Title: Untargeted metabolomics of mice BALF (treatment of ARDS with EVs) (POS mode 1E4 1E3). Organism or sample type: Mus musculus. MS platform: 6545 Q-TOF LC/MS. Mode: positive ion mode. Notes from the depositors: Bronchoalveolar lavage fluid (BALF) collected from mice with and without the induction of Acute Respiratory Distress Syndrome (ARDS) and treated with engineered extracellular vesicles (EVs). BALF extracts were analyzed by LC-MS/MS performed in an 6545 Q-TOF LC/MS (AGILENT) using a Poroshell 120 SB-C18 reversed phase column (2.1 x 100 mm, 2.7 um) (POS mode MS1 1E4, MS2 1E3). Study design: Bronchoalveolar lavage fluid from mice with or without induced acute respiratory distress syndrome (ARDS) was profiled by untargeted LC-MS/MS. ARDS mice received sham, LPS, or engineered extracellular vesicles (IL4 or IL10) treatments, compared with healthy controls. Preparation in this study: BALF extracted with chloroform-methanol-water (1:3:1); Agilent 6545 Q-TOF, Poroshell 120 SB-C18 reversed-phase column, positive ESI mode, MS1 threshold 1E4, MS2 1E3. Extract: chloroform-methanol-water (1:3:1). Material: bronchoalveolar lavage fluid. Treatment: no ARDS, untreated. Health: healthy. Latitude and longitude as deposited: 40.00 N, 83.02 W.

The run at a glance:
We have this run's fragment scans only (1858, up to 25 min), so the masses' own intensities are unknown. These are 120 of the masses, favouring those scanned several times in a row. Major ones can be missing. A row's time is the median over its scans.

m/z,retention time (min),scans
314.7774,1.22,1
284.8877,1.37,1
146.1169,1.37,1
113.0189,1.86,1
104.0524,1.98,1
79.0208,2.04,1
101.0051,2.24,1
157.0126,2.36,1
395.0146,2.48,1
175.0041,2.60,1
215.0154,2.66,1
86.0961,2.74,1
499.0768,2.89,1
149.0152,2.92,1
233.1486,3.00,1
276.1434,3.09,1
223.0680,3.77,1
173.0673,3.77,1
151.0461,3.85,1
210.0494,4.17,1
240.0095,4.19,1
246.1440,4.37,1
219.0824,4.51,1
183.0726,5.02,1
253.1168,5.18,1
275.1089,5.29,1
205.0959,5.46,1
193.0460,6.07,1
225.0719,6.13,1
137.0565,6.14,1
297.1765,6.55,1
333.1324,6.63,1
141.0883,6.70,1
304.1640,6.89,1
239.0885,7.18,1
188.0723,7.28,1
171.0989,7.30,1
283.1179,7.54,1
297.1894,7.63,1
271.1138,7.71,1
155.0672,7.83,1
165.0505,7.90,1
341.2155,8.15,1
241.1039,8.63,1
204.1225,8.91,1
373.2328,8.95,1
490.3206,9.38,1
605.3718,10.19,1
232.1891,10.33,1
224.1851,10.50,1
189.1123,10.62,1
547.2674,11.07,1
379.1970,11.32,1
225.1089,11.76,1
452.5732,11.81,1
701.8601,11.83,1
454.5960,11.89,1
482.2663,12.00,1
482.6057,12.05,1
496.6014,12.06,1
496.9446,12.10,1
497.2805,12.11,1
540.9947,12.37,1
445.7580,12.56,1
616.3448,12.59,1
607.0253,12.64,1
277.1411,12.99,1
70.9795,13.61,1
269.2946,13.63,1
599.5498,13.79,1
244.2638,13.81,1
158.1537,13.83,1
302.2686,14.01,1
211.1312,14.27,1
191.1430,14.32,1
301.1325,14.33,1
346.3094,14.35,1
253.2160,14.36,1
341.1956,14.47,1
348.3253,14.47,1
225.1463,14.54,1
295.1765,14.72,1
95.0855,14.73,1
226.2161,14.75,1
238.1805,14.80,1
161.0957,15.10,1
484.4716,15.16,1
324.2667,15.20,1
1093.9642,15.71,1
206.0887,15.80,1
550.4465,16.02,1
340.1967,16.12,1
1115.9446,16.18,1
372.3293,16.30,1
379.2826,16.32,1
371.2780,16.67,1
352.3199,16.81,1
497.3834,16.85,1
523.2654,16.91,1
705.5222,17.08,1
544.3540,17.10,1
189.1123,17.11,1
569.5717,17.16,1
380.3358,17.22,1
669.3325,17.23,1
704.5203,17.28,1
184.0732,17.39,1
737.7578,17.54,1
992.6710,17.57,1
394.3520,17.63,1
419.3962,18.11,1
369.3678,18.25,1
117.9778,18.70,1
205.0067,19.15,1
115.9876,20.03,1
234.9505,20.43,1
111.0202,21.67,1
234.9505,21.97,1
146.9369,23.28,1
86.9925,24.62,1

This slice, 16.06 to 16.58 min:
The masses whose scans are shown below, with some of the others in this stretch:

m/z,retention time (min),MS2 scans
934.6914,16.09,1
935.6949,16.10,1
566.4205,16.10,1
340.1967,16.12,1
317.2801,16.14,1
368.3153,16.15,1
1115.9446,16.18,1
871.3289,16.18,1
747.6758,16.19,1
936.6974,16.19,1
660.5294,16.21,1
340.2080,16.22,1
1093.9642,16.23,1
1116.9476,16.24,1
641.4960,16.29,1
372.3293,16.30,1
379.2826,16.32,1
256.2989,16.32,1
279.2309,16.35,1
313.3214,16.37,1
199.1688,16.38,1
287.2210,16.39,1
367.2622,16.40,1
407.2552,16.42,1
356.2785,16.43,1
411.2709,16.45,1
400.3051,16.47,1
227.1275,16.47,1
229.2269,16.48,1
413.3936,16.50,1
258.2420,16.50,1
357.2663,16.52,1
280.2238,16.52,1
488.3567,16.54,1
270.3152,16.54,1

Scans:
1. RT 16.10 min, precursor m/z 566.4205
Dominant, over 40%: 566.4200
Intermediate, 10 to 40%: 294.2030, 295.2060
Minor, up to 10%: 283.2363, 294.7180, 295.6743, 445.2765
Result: Candidate ion formulas, none certain: C36H56NO4+ 0.22. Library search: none.

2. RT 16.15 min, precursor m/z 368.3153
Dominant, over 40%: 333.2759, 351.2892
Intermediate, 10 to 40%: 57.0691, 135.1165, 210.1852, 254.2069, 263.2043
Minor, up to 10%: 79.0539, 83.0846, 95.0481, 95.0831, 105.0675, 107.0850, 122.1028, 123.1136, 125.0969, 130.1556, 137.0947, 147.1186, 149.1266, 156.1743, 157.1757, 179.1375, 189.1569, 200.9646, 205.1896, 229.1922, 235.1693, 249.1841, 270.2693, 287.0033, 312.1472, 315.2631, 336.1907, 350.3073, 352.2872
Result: Ion formula C22H42NO3+; adduct and structure open.
Chance of each structure for C22H38O3 [M+NH4]+: 3,4-Dimethyl-5-pentyl-2-furanundecanoic acid, CCCCCc1oc(CCCCCCCCCCC(=O)O)c(C)c1C (0.22) | CC(O)C1(O)CCC2C3CCC4(C)CC(O)CCC4(C)C3CCC21C (0.04) | not listed (0.74)
Peak assignments: m/z 57.0691 C4H9+ | m/z 79.0539 C6H7+ | m/z 83.0846 C6H11+ | m/z 95.0481 C6H7O+ | m/z 107.0850 C8H11+ | m/z 135.1165 C10H15+ | m/z 137.0947 C9H13O+ | m/z 156.1743 C10H22N+ | m/z 210.1852 C13H24NO+ | m/z 333.2759 C22H37O2+ | m/z 351.2892 C22H39O3+

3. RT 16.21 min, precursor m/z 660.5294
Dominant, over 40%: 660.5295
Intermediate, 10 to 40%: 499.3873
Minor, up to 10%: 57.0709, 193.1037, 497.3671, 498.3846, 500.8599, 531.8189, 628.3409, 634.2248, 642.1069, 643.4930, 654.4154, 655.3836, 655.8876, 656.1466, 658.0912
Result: Candidate ion formulas, none certain: C37H75NO6P+ 0.12. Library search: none.

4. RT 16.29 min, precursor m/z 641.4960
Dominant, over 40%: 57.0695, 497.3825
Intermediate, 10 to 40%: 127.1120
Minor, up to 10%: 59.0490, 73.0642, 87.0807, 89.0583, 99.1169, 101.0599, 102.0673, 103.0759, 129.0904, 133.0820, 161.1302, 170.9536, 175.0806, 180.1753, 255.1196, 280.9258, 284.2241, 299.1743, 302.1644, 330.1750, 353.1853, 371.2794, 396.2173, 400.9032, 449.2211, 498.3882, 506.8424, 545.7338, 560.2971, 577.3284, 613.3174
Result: Tentatively CCCCC(CC)C(=O)OCC(COC(=O)C(CC)CCCC)(COC(=O)C(CC)CCCC)COC(=O)C(CC)CCCC or a related isomer (C37H68O8, [M+H]+). Class: Carboxylic acids and derivatives.
Chance of each structure for C37H68O8 [M+H]+: CCCCC(CC)C(=O)OCC(COC(=O)C(CC)CCCC)(COC(=O)C(CC)CCCC)COC(=O)C(CC)CCCC (0.32) | CCCC(CCC)C(=O)OCC(COC(=O)C(CCC)CCC)(COC(=O)C(CCC)CCC)COC(=O)C(CCC)CCC (0.09) | [3-octanoyloxy-2,2-bis(octanoyloxymethyl)propyl] octanoate, CCCCCCCC(=O)OCC(COC(=O)CCCCCCC)(COC(=O)CCCCCCC)COC(=O)CCCCCCC (0.08) | CCCCC(C)(C)C(=O)OCC(COC(=O)C(C)(C)CCCC)(COC(=O)C(C)(C)CCCC)COC(=O)C(C)(C)CCCC (0.04) | CC(C)C(C(=O)OCC(COC(=O)C(C(C)C)C(C)C)(COC(=O)C(C(C)C)C(C)C)COC(=O)C(C(C)C)C(C)C)C(C)C (0.04) | not listed (0.43)
Peak assignments: m/z 57.0695 C4H9+ | m/z 59.0490 C3H7O+ | m/z 73.0642 C4H9O+ | m/z 99.1169 C7H15+ | m/z 103.0759 C5H11O2+ | m/z 127.1120 C8H15O+ | m/z 497.3825 C29H53O6+

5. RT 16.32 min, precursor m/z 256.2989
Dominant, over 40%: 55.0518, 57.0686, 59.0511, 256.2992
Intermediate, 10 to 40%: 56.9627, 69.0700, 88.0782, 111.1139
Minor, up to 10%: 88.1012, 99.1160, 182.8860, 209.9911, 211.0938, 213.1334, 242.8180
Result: Ion formula C17H38N+; adduct and structure open.

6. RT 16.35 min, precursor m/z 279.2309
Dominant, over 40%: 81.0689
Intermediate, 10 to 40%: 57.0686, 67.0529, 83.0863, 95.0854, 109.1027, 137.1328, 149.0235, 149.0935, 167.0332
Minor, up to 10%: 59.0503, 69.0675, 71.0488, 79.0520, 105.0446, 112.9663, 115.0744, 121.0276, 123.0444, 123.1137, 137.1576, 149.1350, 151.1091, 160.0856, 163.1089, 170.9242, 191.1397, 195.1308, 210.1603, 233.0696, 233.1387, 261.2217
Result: Ion formula C18H31O2+; adduct and structure open.
Peak assignments: m/z 57.0686 C4H9+ | m/z 67.0529 C5H7+ | m/z 71.0488 C4H7O+ | m/z 81.0689 C6H9+ | m/z 83.0863 C6H11+ | m/z 95.0854 C7H11+ | m/z 123.0444 C7H7O2+ | m/z 137.1328 C10H17+ | m/z 261.2217 C18H29O+

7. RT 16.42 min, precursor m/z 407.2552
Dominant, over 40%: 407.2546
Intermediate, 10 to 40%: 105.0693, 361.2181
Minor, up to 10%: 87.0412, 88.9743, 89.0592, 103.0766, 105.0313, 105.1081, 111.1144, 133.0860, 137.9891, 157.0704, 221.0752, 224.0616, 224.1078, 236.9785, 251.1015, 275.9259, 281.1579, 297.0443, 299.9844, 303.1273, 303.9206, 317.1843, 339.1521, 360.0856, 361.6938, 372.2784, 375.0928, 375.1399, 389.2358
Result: No confident formula. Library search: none.

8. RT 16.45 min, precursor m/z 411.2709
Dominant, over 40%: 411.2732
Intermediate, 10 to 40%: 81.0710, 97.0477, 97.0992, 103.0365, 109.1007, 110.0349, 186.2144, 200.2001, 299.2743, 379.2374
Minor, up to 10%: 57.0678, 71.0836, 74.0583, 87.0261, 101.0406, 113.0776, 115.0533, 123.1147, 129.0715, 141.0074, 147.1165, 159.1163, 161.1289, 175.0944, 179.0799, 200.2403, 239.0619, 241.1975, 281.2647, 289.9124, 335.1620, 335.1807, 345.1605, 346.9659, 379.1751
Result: No confident formula. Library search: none.

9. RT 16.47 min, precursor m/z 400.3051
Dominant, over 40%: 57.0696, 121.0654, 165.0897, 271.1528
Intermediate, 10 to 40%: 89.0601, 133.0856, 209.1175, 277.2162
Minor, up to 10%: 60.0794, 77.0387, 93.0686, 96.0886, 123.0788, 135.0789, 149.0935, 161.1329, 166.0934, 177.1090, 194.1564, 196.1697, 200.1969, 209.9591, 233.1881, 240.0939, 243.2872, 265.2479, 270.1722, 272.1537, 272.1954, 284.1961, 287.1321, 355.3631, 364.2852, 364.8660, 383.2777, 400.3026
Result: Likely Triton X-45(n=4), CC(C)(C)CC(C)(C)c1ccc(OCCOCCOCCOCCO)cc1 (C22H38O5, [M+NH4]+). Class: Benzene and substituted derivatives.
Chance of each structure for C22H38O5 [M+NH4]+: Triton X-45(n=4), CC(C)(C)CC(C)(C)c1ccc(OCCOCCOCCOCCO)cc1 (0.79) | not listed (0.21)
Peak assignments: m/z 57.0696 C4H9+ (*C(C)(C)C) | m/z 121.0654 C8H9O+ | m/z 165.0897 C10H13O2+ | m/z 209.1175 C12H17O3+ | m/z 271.1528 C14H23O5+ (*c1ccc(OCCOCCOCCOCCO)cc1) | m/z 383.2777 C22H39O5+ | m/z 400.3026 C22H42NO5+ precursor

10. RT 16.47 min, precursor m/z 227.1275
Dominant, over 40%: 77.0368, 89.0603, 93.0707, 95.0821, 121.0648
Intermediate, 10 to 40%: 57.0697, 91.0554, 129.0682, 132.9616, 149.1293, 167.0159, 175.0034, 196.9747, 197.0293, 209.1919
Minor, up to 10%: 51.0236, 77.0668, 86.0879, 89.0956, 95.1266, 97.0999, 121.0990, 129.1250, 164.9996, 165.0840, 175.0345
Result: Likely formula C12H18O4 ([M+H]+, ion C12H19O4+).
Chance of each structure for C12H18O4 [M+H]+: 2-[2-(2-phenoxyethoxy)ethoxy]ethanol, OCCOCCOCCOc1ccccc1 (0.39) | not listed (0.61)
Peak assignments: m/z 51.0236 C4H3+ | m/z 57.0697 C4H9+ | m/z 89.0603 C4H9O2+ | m/z 89.0956 C5H13O+ | m/z 93.0707 C7H9+ | m/z 97.0999 C7H13+ | m/z 121.0648 C8H9O+ | m/z 129.0682 C10H9+

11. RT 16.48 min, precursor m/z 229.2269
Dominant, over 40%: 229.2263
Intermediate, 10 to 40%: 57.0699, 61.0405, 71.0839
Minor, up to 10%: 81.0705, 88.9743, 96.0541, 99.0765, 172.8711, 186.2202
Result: Ion formula C13H29N2O+; adduct and structure open.
Peak assignments: m/z 57.0699 C4H9+ | m/z 81.0705 C6H9+ | m/z 186.2202 C12H28N+ | m/z 229.2263 C13H29N2O+ precursor

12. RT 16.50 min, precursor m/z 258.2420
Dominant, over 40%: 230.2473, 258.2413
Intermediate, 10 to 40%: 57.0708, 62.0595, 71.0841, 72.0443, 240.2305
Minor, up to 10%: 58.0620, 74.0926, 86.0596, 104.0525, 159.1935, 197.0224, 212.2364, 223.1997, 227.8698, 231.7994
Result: Likely formula C15H31NO2 ([M+H]+, ion C15H32NO2+).
Chance of each structure for C15H31NO2 [M+H]+: CCCCCCCCCCCCN(C=O)CCO (in silico) (0.20) | not listed (0.80)
Peak assignments: m/z 57.0708 C4H9+ | m/z 62.0595 C2H8NO+ | m/z 71.0841 C5H11+ | m/z 72.0443 C3H6NO+ | m/z 86.0596 C4H8NO+ | m/z 212.2364 C14H30N+ | m/z 230.2473 C14H32NO+ | m/z 240.2305 C15H30NO+ | m/z 258.2413 C15H32NO2+ precursor

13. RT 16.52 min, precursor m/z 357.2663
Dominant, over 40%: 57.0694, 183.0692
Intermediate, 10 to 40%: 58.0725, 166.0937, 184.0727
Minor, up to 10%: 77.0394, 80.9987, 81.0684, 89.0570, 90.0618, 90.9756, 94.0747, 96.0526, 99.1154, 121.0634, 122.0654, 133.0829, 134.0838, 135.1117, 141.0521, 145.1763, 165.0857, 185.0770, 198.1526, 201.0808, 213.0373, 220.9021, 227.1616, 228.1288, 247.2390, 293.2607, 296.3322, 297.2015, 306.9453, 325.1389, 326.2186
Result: No confident formula. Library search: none.

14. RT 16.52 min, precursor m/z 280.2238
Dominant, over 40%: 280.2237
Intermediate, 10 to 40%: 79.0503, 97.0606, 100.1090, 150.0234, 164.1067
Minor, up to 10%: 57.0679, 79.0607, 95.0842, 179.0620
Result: Appears at about the same time as scan 12, and the two masses fit one molecule, C15H31NO2, as [M+H]+ there and [M+Na]+ here. Going by this scan only: Ion formula probably C17H30NO2+. This scan alone may not settle the call.

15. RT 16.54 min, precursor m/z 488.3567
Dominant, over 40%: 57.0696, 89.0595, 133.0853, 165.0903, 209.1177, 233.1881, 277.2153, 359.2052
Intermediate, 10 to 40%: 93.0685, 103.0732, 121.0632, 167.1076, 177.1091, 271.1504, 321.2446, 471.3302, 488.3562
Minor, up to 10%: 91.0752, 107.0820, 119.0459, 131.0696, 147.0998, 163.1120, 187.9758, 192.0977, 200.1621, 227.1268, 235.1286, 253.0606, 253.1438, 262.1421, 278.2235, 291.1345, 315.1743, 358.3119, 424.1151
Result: Tentatively CC(C)(C)CC(C)(C)c1ccc(OCCOCCOCCOCCOCCOCCO)cc1 (C26H46O7, [M+NH4]+).
Chance of each structure for C26H46O7 [M+NH4]+: CC(C)(C)CC(C)(C)c1ccc(OCCOCCOCCOCCOCCOCCO)cc1 (0.69) | not listed (0.31)
Peak assignments: m/z 57.0696 C4H9+ | m/z 91.0752 C4H11O2+ | m/z 93.0685 C7H9+ | m/z 121.0632 C8H9O+ | m/z 131.0696 C6H11O3+ | m/z 147.0998 C7H15O3+ | m/z 163.1120 C11H15O+ | m/z 165.0903 C10H13O2+ | m/z 209.1177 C12H17O3+ | m/z 227.1268 C12H19O4+ | m/z 233.1881 C16H25O+ | m/z 253.1438 C14H21O4+ | m/z 262.1421 C15H20NO3+ | m/z 358.3119 C24H40NO+ | m/z 359.2052 C18H31O7+ | m/z 471.3302 C26H47O7+ | m/z 488.3562 C26H50NO7+ precursor

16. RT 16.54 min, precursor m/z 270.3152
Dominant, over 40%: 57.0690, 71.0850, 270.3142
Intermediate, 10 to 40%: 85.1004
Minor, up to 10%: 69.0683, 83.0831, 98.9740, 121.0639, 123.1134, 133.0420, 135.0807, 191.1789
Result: Ion formula C18H40N+; adduct and structure open. Class: Organonitrogen compounds.
Peak assignments: m/z 57.0690 C4H9+ | m/z 71.0850 C5H11+ | m/z 85.1004 C6H13+ | m/z 270.3142 C18H40N+ precursor

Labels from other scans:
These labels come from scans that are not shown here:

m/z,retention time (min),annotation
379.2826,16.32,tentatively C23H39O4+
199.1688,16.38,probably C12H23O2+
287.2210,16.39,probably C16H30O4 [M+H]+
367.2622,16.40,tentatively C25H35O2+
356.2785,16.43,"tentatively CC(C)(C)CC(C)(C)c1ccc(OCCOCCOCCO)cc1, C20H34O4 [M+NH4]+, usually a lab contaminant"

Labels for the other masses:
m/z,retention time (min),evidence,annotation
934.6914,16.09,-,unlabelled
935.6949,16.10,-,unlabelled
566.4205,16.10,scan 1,unlabelled
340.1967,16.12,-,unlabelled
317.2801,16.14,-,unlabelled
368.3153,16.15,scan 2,C22H42NO3+
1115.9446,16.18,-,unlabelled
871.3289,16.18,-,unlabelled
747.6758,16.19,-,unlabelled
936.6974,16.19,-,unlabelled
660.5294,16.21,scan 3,unlabelled
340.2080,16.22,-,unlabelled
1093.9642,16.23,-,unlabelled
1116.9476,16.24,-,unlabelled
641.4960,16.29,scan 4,"tentatively CCCCC(CC)C(=O)OCC(COC(=O)C(CC)CCCC)(COC(=O)C(CC)CCCC)COC(=O)C(CC)CCCC or an isomer, C37H68O8 [M+H]+, usually a lab contaminant"
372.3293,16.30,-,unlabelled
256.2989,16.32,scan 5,probably C17H38N+
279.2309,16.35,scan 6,C18H31O2+
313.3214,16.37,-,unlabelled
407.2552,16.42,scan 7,unlabelled
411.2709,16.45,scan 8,unlabelled
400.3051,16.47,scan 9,"likely Triton X-45(n=4), C22H38O5 [M+NH4]+, usually a lab contaminant"
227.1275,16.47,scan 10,probably C12H18O4 [M+H]+
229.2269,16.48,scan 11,C13H29N2O+
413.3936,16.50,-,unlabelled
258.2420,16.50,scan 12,probably C15H31NO2 [M+H]+
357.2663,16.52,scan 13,unlabelled
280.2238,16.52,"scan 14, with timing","tentatively C17H30NO2+, though it may just be [M+Na]+ of the molecule that gives 258.2420 (C15H31NO2)"
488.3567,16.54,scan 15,"tentatively CC(C)(C)CC(C)(C)c1ccc(OCCOCCOCCOCCOCCOCCO)cc1, C26H46O7 [M+NH4]+, usually a lab contaminant"
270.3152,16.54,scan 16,C18H40N+